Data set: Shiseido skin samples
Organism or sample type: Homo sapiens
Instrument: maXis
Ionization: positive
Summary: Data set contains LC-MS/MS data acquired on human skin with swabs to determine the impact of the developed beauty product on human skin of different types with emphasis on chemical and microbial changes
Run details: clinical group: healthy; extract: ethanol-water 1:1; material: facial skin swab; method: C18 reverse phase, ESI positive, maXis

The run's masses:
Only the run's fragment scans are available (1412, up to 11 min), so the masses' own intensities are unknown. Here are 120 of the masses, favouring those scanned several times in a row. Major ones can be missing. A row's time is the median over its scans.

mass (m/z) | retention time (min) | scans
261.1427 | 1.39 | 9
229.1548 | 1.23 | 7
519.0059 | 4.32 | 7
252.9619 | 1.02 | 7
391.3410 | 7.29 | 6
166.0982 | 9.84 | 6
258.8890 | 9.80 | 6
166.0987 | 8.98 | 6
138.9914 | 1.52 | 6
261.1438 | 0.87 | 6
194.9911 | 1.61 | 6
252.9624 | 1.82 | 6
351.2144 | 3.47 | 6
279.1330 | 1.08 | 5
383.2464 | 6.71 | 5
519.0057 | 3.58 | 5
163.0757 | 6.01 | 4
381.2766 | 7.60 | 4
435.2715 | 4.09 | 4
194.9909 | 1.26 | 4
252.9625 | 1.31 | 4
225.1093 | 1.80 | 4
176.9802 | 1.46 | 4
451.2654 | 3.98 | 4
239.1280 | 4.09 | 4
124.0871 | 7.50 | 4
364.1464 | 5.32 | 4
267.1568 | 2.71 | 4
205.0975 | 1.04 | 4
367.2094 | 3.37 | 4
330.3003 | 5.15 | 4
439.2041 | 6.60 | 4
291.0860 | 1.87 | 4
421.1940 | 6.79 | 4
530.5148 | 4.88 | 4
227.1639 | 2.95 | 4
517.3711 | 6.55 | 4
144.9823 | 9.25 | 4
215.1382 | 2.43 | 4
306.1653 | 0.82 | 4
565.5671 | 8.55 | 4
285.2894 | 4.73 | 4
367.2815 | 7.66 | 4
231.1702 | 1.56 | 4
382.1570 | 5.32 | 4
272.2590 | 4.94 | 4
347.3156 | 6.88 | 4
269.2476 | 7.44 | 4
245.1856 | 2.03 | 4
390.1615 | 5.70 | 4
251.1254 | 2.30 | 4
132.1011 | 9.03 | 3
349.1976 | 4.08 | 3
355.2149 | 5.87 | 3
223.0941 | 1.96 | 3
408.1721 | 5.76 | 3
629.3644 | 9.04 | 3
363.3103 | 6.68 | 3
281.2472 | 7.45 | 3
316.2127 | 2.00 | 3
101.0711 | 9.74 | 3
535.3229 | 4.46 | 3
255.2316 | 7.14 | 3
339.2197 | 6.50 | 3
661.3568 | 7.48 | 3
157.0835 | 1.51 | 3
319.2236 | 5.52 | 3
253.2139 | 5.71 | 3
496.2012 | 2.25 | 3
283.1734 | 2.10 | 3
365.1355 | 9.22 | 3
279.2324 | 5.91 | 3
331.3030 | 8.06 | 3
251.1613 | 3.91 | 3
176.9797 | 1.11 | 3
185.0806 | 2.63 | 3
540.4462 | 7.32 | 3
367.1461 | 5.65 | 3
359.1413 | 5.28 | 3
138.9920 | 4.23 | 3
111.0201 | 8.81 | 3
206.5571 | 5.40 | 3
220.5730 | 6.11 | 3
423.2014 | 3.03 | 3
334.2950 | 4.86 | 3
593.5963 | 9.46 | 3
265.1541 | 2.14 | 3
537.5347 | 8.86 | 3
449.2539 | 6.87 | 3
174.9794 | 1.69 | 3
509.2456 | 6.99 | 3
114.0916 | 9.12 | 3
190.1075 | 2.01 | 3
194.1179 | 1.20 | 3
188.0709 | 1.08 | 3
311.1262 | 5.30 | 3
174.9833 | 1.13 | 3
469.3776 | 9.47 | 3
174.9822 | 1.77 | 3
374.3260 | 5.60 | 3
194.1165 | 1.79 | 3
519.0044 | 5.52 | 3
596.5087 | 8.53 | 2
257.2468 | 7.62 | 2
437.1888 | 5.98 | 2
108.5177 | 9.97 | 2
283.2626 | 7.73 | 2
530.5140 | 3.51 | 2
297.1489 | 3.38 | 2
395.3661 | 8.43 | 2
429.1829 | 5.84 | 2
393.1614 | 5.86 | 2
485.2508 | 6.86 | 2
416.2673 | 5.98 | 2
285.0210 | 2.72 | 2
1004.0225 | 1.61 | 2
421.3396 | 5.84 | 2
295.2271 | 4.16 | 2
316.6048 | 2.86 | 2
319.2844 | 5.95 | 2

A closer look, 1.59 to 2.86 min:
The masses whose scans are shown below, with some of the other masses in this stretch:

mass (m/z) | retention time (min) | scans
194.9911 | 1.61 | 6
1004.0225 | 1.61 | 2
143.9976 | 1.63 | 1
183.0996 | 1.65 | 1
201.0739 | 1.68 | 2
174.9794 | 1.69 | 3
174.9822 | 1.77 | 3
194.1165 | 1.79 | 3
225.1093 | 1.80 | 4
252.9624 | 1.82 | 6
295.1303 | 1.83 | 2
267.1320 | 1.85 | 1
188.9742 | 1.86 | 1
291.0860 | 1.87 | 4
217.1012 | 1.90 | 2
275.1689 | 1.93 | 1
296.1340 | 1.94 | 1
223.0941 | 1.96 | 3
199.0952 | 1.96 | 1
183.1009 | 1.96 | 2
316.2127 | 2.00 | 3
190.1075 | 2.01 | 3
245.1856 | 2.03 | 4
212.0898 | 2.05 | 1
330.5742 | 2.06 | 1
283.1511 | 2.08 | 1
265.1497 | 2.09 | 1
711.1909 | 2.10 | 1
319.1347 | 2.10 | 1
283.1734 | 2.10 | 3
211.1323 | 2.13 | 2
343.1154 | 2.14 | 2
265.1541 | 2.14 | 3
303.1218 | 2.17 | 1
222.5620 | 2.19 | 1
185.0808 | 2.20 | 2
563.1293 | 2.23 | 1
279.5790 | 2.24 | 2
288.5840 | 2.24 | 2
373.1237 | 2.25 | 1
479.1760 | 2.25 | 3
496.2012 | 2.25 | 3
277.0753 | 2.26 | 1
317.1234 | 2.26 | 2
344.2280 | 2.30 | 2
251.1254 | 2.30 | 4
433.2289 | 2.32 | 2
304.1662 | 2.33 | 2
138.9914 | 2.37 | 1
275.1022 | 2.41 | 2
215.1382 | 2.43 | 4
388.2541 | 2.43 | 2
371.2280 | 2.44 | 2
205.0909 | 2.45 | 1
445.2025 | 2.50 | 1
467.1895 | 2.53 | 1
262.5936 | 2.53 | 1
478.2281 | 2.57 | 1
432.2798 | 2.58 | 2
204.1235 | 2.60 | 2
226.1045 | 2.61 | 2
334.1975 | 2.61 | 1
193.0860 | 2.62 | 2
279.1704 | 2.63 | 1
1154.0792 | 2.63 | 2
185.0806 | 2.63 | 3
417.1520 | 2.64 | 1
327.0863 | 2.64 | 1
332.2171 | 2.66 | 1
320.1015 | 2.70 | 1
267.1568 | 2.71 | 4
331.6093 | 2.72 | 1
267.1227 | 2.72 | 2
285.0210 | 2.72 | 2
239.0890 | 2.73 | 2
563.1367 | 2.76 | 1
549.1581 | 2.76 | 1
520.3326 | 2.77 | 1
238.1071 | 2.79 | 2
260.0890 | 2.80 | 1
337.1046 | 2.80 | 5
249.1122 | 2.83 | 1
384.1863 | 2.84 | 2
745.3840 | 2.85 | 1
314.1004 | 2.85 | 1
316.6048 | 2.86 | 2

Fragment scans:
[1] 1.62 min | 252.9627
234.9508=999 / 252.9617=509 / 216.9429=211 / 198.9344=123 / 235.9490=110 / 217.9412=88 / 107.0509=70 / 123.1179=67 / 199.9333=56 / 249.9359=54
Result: Reads as inorganic or metal-containing ion. Confidence 0.80.

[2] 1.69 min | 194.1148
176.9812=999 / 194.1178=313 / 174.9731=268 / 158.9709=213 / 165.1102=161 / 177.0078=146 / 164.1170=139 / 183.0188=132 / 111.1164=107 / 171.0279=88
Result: Reads as inorganic or metal-containing ion. This scan alone may not settle the call. Confidence 0.71.

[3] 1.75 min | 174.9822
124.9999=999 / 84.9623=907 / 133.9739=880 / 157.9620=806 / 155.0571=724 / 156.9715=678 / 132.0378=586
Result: Reads as inorganic or metal-containing ion. This scan alone may not settle the call. Confidence 0.78.

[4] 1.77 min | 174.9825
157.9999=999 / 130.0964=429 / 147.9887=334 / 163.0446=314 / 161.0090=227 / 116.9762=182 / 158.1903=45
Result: Reads as inorganic or metal-containing ion. This scan alone may not settle the call. Confidence 0.67.

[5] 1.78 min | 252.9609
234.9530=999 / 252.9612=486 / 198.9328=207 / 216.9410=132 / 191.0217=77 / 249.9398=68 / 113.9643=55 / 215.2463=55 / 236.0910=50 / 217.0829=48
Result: Reads as inorganic or metal-containing ion. This scan alone may not settle the call. Confidence 0.72.

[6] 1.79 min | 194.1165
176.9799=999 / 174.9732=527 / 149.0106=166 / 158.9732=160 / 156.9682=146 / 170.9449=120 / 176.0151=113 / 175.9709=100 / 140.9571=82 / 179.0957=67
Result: Tentative composition C11H16NO2+. This scan alone may not settle the call. Some main peaks are unassigned, so the spectrum may be mixed.

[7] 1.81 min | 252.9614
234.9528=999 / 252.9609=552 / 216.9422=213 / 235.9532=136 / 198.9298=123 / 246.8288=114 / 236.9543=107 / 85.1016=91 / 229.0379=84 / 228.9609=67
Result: Reads as inorganic or metal-containing ion. Confidence 0.80.

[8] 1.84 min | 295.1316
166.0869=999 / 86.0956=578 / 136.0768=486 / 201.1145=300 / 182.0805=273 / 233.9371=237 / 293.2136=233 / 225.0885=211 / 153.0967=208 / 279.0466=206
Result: Tentatively Glutamylphenylalanine, NC(CCC(=O)NC(Cc1ccccc1)C(=O)O)C(=O)O (C14H18N2O5, [M+H]+). Confidence 0.52. Class: Carboxylic acids and derivatives. This scan alone may not settle the call.
Candidates for C14H18N2O5 [M+H]+, with the chance of each:
- 52% Glutamylphenylalanine, NC(CCC(=O)NC(Cc1ccccc1)C(=O)O)C(=O)O
- 5% 4-amino-4-[(1-carboxy-2-phenylethyl)carbamoyl]butanoic acid, NC(CCC(=O)O)C(=O)NC(Cc1ccccc1)C(=O)O
- 4% CC(=O)NC(CO)C(=O)NC(Cc1ccccc1)C(=O)O
- 39% other
Assigned peaks:
- m/z 86.0956 C5H12N+
- m/z 136.0768 C8H10NO+
- m/z 166.0869 C9H12NO2+
- m/z 182.0805 C9H12NO3+
- m/z 225.0885 C10H13N2O4+

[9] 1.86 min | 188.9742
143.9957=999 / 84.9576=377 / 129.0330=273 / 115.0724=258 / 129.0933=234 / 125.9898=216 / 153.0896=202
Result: Reads as inorganic or metal-containing ion. This scan alone may not settle the call. Confidence 0.78.

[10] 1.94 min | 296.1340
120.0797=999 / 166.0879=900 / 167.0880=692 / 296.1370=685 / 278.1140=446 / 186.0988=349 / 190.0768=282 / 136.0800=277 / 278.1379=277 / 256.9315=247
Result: Tentative composition C14H19N2O5+. The selected precursor is its M+1 isotope peak.

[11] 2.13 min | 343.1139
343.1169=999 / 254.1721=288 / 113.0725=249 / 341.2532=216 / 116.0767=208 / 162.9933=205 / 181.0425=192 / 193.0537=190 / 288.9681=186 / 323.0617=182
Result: Low-mass fragments fit 113.0725 C5H9N2O+.

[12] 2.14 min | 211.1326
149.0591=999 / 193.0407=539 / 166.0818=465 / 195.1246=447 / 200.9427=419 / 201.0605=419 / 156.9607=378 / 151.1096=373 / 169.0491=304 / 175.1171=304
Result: Tentative composition C12H19O3+. This spectrum alone may not be enough to confirm it. Some main peaks are unassigned, so the spectrum may be mixed.

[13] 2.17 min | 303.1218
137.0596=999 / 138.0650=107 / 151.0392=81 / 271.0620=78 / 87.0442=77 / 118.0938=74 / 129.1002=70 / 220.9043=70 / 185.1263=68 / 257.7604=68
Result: Tentative composition C17H19O5+. This scan alone may not settle the call. Confidence 0.79.
Assigned peaks:
- m/z 87.0442 C4H7O2+
- m/z 137.0596 C8H9O2+
- m/z 151.0392 C8H7O3+

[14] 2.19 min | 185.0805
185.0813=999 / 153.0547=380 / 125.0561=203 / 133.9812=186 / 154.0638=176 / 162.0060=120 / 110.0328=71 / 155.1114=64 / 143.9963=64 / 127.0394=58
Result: The ion is C9H13O4+. May be an in-source fragment.

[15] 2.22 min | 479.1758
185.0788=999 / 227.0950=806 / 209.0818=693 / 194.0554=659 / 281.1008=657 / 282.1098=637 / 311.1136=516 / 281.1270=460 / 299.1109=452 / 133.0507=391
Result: C20H31O13+; most likely C20H30O13 as [M+H]+. No structure assigned. Confidence 0.81.
Candidates for C20H30O13 [M+H]+, with the chance of each:
- 18% Kelampayoside A, COc1cc(OC2OC(COC3OCC(O)(CO)C3O)C(O)C(O)C2O)cc(OC)c1OC
- 8% COc1cc(OC2OC(COC3OC(CO)C(O)C3O)C(O)C(O)C2O)cc(OC)c1OC
- 4% COc1cc(OC2OC(COC3OCC(O)C(O)C3O)C(O)C(O)C2O)cc(OC)c1OC
- 70% other
Assigned peaks:
- m/z 133.0507 C5H9O4+
- m/z 185.0788 C9H13O4+
- m/z 209.0818 C11H13O4+
- m/z 281.1008 C14H17O6+
- m/z 299.1109 C14H19O7+
- m/z 311.1136 C15H19O7+

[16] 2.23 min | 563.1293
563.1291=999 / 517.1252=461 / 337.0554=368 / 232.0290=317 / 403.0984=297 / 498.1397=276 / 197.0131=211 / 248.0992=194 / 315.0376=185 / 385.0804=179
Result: Neutral losses: CH2O2 to 517.1252. Ranked ion formulas (unconfirmed): C28H23N2O11+, score 0.15.

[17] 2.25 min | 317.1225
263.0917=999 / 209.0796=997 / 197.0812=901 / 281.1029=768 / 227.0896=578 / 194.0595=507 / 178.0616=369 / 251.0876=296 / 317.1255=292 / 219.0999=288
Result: Tentative composition C14H21O8+. May be an in-source fragment. Confidence 0.80.
Assigned peaks:
- m/z 197.0812 C10H13O4+
- m/z 209.0796 C11H13O4+
- m/z 219.0999 C13H15O3+
- m/z 227.0896 C11H15O5+
- m/z 263.0917 C14H15O5+
- m/z 281.1029 C14H17O6+
- m/z 317.1255 C14H21O8+ precursor

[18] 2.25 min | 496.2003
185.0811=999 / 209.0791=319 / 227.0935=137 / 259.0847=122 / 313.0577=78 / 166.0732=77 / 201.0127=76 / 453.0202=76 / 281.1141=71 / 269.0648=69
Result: C20H34NO13+; most likely C20H30O13 as [M+NH4]+. No structure assigned. Confidence 0.82.
Candidates for C20H30O13 [M+NH4]+, with the chance of each:
- 5% COc1cc(OC2OC(COC3OC(CO)C(O)C3O)C(O)C(O)C2O)cc(OC)c1OC
- 5% COc1cc(OC2OC(COC3OCC(O)C(O)C3O)C(O)C(O)C2O)cc(OC)c1OC
- 4% Kelampayoside A, COc1cc(OC2OC(COC3OCC(O)(CO)C3O)C(O)C(O)C2O)cc(OC)c1OC
- 86% other
Assigned peaks:
- m/z 185.0811 C9H13O4+
- m/z 209.0791 C11H13O4+
- m/z 227.0935 C11H15O5+
- m/z 269.0648 C12H13O7+

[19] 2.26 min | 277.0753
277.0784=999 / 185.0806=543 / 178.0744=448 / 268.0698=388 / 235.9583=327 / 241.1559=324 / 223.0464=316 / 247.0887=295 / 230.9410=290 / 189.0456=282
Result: No annotation.

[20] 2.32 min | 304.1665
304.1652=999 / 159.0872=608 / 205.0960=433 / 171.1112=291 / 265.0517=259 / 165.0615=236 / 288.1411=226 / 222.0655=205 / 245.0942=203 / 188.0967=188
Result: Tentative composition C16H22N3O3+. This scan alone may not settle the call.

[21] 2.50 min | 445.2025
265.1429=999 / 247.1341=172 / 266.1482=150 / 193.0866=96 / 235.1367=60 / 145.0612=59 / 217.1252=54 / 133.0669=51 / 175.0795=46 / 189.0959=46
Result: C21H33O10+; most likely C21H32O10 as [M+H]+. No structure assigned. This scan alone may not settle the call. Confidence 0.79.
Candidates for C21H32O10 [M+H]+, with the chance of each:
- 26% dihydrophaseic acid 4-O-glucoside, CC(C=CC1(O)C2(C)COC1(C)CC(OC1OC(CO)C(O)C(O)C1O)C2)=CC(=O)O
- 74% other
Assigned peaks:
- m/z 193.0866 C11H13O3+
- m/z 247.1341 C15H19O3+
- m/z 265.1429 C15H21O4+

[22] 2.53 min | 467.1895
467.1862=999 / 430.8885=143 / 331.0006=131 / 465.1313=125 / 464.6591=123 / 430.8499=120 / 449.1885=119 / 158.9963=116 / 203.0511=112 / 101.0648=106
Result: The ion is C21H32NaO10+. This ion alone may not settle the call.

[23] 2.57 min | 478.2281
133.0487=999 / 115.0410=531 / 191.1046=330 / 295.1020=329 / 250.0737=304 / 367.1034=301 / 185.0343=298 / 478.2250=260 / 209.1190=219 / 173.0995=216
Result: Tentative composition C21H36NO11+. Confidence 0.84.
Assigned peaks:
- m/z 133.0487 C5H9O4+
- m/z 191.1046 C12H15O2+
- m/z 209.1190 C12H17O3+
- m/z 250.0737 C12H12NO5+
- m/z 295.1020 C11H19O9+
- m/z 478.2250 C21H36NO11+ precursor

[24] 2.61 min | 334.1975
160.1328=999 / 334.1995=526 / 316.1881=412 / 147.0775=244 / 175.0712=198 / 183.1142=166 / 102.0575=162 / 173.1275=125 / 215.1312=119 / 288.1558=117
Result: C14H28N3O6+; most likely C14H27N3O6 as [M+H]+. No structure assigned. Confidence 0.93. Class: Polypeptides. This scan alone may not settle the call.
Candidates for C14H27N3O6 [M+H]+, with the chance of each:
- 11% CCOC(=O)C(CC(C)C)NC(=O)C(CO)NC(=O)C(N)CO (in silico)
- 89% other
Assigned peaks:
- m/z 147.0775 C5H11N2O3+
- m/z 160.1328 C8H18NO2+
- m/z 173.1275 C8H17N2O2+
- m/z 175.0712 C6H11N2O4+
- m/z 183.1142 C9H15N2O2+
- m/z 288.1558 C12H22N3O5+
- m/z 316.1881 C14H26N3O5+
- m/z 334.1995 C14H28N3O6+ precursor

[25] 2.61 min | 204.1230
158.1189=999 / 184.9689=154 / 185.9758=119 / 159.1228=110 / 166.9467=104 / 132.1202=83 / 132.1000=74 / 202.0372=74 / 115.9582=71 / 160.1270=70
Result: The ion is C9H18NO4+. Confidence 0.98. Class: Carboxylic acids and derivatives. This scan alone may not settle the call.
Assigned peaks:
- m/z 158.1189 C8H16NO2+

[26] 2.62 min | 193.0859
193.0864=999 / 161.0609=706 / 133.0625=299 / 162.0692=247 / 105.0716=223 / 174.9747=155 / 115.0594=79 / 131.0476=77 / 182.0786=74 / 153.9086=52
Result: C11H13O3+; most likely C11H12O3 as [M+H]+. No structure assigned. This scan alone may not settle the call. Confidence 0.81.
Candidates for C11H12O3 [M+H]+, with the chance of each:
- 23% methyl 4-methoxycinnamate, COC(=O)C=Cc1ccc(OC)cc1
- 3% methyl 5-oxotetracyclo[4.3.0.02,4.03,8]nonane-4-carboxylate, COC(=O)C12C(=O)C3CC4CC3C1C42
- 74% other
Assigned peaks:
- m/z 105.0716 C8H9+
- m/z 131.0476 C9H7O+
- m/z 161.0609 C10H9O2+
- m/z 193.0864 C11H13O3+ precursor

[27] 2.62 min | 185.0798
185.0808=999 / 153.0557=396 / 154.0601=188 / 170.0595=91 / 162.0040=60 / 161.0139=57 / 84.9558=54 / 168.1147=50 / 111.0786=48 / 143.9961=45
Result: C9H13O4+; most likely C9H12O4 as [M+H]+. No structure assigned.

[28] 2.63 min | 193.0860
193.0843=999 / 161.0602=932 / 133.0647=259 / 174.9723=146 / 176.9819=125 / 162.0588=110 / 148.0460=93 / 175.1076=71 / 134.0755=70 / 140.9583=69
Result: C11H13O3+; most likely C11H12O3 as [M+H]+. No structure assigned. This scan alone may not settle the call. Confidence 0.83.
Candidates for C11H12O3 [M+H]+, with the chance of each:
- 32% methyl 4-methoxycinnamate, COC(=O)C=Cc1ccc(OC)cc1
- 68% other
Assigned peaks:
- m/z 133.0647 C9H9O+
- m/z 161.0602 C10H9O2+
- m/z 193.0843 C11H13O3+ precursor

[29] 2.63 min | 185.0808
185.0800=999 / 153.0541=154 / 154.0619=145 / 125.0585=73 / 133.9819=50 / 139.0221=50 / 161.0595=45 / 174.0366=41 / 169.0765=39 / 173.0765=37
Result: C9H13O4+; most likely C9H12O4 as [M+H]+. No structure assigned.

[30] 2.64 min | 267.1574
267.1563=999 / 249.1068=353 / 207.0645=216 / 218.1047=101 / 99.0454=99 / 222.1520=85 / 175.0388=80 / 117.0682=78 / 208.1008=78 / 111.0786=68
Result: The ion is C13H24NaO4+. This scan alone may not settle the call.

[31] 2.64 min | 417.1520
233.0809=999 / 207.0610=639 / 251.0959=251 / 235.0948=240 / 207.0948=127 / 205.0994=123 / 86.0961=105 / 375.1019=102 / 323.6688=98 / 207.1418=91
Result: Neutral losses: C3H6 to 375.1019. Low-mass fragments fit 86.0961 C5H12N+.

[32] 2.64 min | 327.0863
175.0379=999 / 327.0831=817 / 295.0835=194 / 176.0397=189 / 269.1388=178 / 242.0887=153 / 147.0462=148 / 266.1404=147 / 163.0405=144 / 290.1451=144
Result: Tentative composition C18H15O6+.

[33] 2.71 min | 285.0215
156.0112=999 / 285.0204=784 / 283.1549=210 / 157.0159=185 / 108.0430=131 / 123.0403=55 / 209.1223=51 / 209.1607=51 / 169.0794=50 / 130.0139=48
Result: Likely Sulfachloropyridazine, Nc1ccc(S(=O)(=O)Nc2ccc(Cl)nn2)cc1 (C10H9ClN4O2S, [M+H]+). Confidence 0.75. Class: Benzene and substituted derivatives.
Candidates for C10H9ClN4O2S [M+H]+, with the chance of each:
- 75% Sulfachloropyridazine, Nc1ccc(S(=O)(=O)Nc2ccc(Cl)nn2)cc1
- 15% Sulfaclozine, Nc1ccc(S(=O)(=O)Nc2cncc(Cl)n2)cc1
- 10% other
Assigned peaks:
- m/z 156.0112 C6H6NO2S+ from *S(=O)(=O)c1ccc(N)cc1
- m/z 285.0204 C10H10ClN4O2S+ precursor

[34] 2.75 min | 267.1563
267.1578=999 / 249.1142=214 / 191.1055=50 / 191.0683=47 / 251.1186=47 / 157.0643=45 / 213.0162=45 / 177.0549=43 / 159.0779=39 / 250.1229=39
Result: The ion is C13H24NaO4+. This scan alone may not settle the call.

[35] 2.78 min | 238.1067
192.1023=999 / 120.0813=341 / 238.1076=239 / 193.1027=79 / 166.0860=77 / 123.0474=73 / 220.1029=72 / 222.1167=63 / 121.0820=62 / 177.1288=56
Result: Tentatively N-lactoyl-phenylalanine, CC(O)C(=O)NC(Cc1ccccc1)C(=O)O or a related isomer (C12H15NO4, [M+H]+). Confidence 0.59. Class: Carboxylic acids and derivatives. This scan alone may not settle the call.
Candidates for C12H15NO4 [M+H]+, with the chance of each:
- 29% N-lactoyl-phenylalanine, CC(O)C(=O)NC(Cc1ccccc1)C(=O)O
- 5% 3-hydroxypropionyl phenylalanine, O=C(CCO)NC(Cc1ccccc1)C(=O)O
- 66% other
Assigned peaks:
- m/z 120.0813 C8H10N+
- m/z 166.0860 C9H12NO2+
- m/z 192.1023 C11H14NO2+
- m/z 238.1076 C12H16NO4+ precursor

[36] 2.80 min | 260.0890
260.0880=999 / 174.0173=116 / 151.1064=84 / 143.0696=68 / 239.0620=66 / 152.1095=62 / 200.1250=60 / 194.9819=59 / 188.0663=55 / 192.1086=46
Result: Comes out with scan 35, and together they fit one molecule, C12H15NO4, as [M+H]+ there and [M+Na]+ here. The ion is then C12H15NNaO4+.

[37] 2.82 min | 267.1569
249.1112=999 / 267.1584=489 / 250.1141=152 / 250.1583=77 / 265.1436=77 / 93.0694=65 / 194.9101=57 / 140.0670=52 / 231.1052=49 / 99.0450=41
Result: The ion is C13H24NaO4+. This scan alone may not settle the call. Some main peaks are unassigned, so the spectrum may be mixed.

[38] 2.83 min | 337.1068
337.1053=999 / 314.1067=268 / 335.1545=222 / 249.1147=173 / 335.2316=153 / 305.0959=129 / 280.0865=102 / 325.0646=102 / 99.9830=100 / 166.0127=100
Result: No annotation.

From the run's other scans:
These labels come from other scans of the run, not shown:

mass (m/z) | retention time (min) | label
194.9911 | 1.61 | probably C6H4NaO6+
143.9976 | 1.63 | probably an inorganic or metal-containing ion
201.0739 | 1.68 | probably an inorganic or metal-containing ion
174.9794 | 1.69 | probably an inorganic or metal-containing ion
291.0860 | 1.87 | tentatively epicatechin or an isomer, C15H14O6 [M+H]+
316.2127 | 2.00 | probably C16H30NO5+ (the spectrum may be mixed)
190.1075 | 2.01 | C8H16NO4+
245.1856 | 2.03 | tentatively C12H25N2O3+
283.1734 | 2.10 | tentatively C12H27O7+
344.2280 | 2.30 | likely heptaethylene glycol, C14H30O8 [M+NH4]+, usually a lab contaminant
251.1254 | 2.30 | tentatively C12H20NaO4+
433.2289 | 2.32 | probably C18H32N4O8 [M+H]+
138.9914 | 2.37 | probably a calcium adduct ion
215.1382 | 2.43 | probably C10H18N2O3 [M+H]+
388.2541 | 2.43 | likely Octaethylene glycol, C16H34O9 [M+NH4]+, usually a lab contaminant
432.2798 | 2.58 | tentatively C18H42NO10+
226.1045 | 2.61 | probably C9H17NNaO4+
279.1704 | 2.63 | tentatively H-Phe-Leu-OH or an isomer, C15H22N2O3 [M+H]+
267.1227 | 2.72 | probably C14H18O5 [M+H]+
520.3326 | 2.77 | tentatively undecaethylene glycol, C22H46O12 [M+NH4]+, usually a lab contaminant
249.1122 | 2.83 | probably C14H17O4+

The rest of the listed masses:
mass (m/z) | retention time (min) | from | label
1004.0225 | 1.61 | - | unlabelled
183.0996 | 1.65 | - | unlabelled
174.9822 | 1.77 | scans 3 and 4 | probably an inorganic or metal-containing ion
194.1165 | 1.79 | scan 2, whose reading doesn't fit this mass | unlabelled
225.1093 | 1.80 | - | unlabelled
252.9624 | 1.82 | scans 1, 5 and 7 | probably an inorganic or metal-containing ion
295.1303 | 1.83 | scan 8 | tentatively Glutamylphenylalanine, C14H18N2O5 [M+H]+
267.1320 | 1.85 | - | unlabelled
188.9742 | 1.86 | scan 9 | probably an inorganic or metal-containing ion
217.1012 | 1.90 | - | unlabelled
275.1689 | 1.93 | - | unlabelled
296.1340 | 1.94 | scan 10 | perhaps an isotope peak of C14H19N2O5+
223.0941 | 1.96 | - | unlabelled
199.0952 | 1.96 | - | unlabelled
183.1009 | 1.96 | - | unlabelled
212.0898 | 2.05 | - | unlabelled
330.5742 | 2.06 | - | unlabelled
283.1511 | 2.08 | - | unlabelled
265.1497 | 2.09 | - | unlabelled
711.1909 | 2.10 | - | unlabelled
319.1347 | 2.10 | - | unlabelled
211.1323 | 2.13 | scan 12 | tentatively C12H19O3+ (the spectrum may be mixed)
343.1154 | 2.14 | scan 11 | unlabelled
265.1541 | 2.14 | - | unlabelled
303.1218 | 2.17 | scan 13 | tentatively C17H19O5+
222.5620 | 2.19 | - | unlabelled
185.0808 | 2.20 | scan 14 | probably C9H13O4+
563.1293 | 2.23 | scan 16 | unlabelled
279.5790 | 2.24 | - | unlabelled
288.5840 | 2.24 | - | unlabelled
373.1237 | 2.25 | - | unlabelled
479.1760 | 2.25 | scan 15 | probably C20H30O13 [M+H]+
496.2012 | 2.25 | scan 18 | probably C20H30O13 [M+NH4]+
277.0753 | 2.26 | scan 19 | unlabelled
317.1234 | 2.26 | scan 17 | tentatively C14H21O8+
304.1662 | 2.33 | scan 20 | tentatively C16H22N3O3+
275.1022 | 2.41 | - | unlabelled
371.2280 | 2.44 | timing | probably [M+H]+ of the molecule that gives 388.2541 (likely Octaethylene glycol), usually a lab contaminant
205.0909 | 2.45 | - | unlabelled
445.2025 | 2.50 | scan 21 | probably C21H32O10 [M+H]+
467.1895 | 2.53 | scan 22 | probably C21H32NaO10+
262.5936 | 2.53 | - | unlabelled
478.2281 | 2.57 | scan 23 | tentatively C21H36NO11+
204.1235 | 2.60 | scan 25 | probably C9H18NO4+
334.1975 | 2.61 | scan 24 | probably C14H27N3O6 [M+H]+
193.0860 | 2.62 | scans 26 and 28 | probably C11H12O3 [M+H]+
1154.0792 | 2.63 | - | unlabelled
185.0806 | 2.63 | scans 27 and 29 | probably C9H12O4 [M+H]+
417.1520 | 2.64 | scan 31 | unlabelled
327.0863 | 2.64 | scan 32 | tentatively C18H15O6+
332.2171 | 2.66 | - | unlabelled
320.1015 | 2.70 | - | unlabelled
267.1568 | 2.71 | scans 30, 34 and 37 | probably C13H24NaO4+
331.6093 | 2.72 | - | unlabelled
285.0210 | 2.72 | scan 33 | likely Sulfachloropyridazine, C10H9ClN4O2S [M+H]+, often an added standard
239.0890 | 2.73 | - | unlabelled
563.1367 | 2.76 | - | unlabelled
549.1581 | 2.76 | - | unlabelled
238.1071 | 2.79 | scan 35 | tentatively N-lactoyl-phenylalanine or an isomer, C12H15NO4 [M+H]+
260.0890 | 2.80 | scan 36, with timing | probably [M+Na]+ of the molecule that gives 238.1071 (tentatively N-lactoyl-phenylalanine or an isomer)
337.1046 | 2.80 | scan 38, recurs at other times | unlabelled (perhaps background, or a peak's tail)
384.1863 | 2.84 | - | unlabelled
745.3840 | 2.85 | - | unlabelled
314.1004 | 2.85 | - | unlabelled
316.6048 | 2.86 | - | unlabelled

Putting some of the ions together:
- At 2.43 min, 2 masses probably come from one molecule, likely Octaethylene glycol (C16H34O9), usually a lab contaminant: 388.2541 [M+NH4]+ and 371.2280 [M+H]+.
- At 2.79 min, 2 masses probably come from one molecule, tentatively N-lactoyl-phenylalanine or an isomer (C12H15NO4): 238.1071 [M+H]+ and 260.0890 [M+Na]+.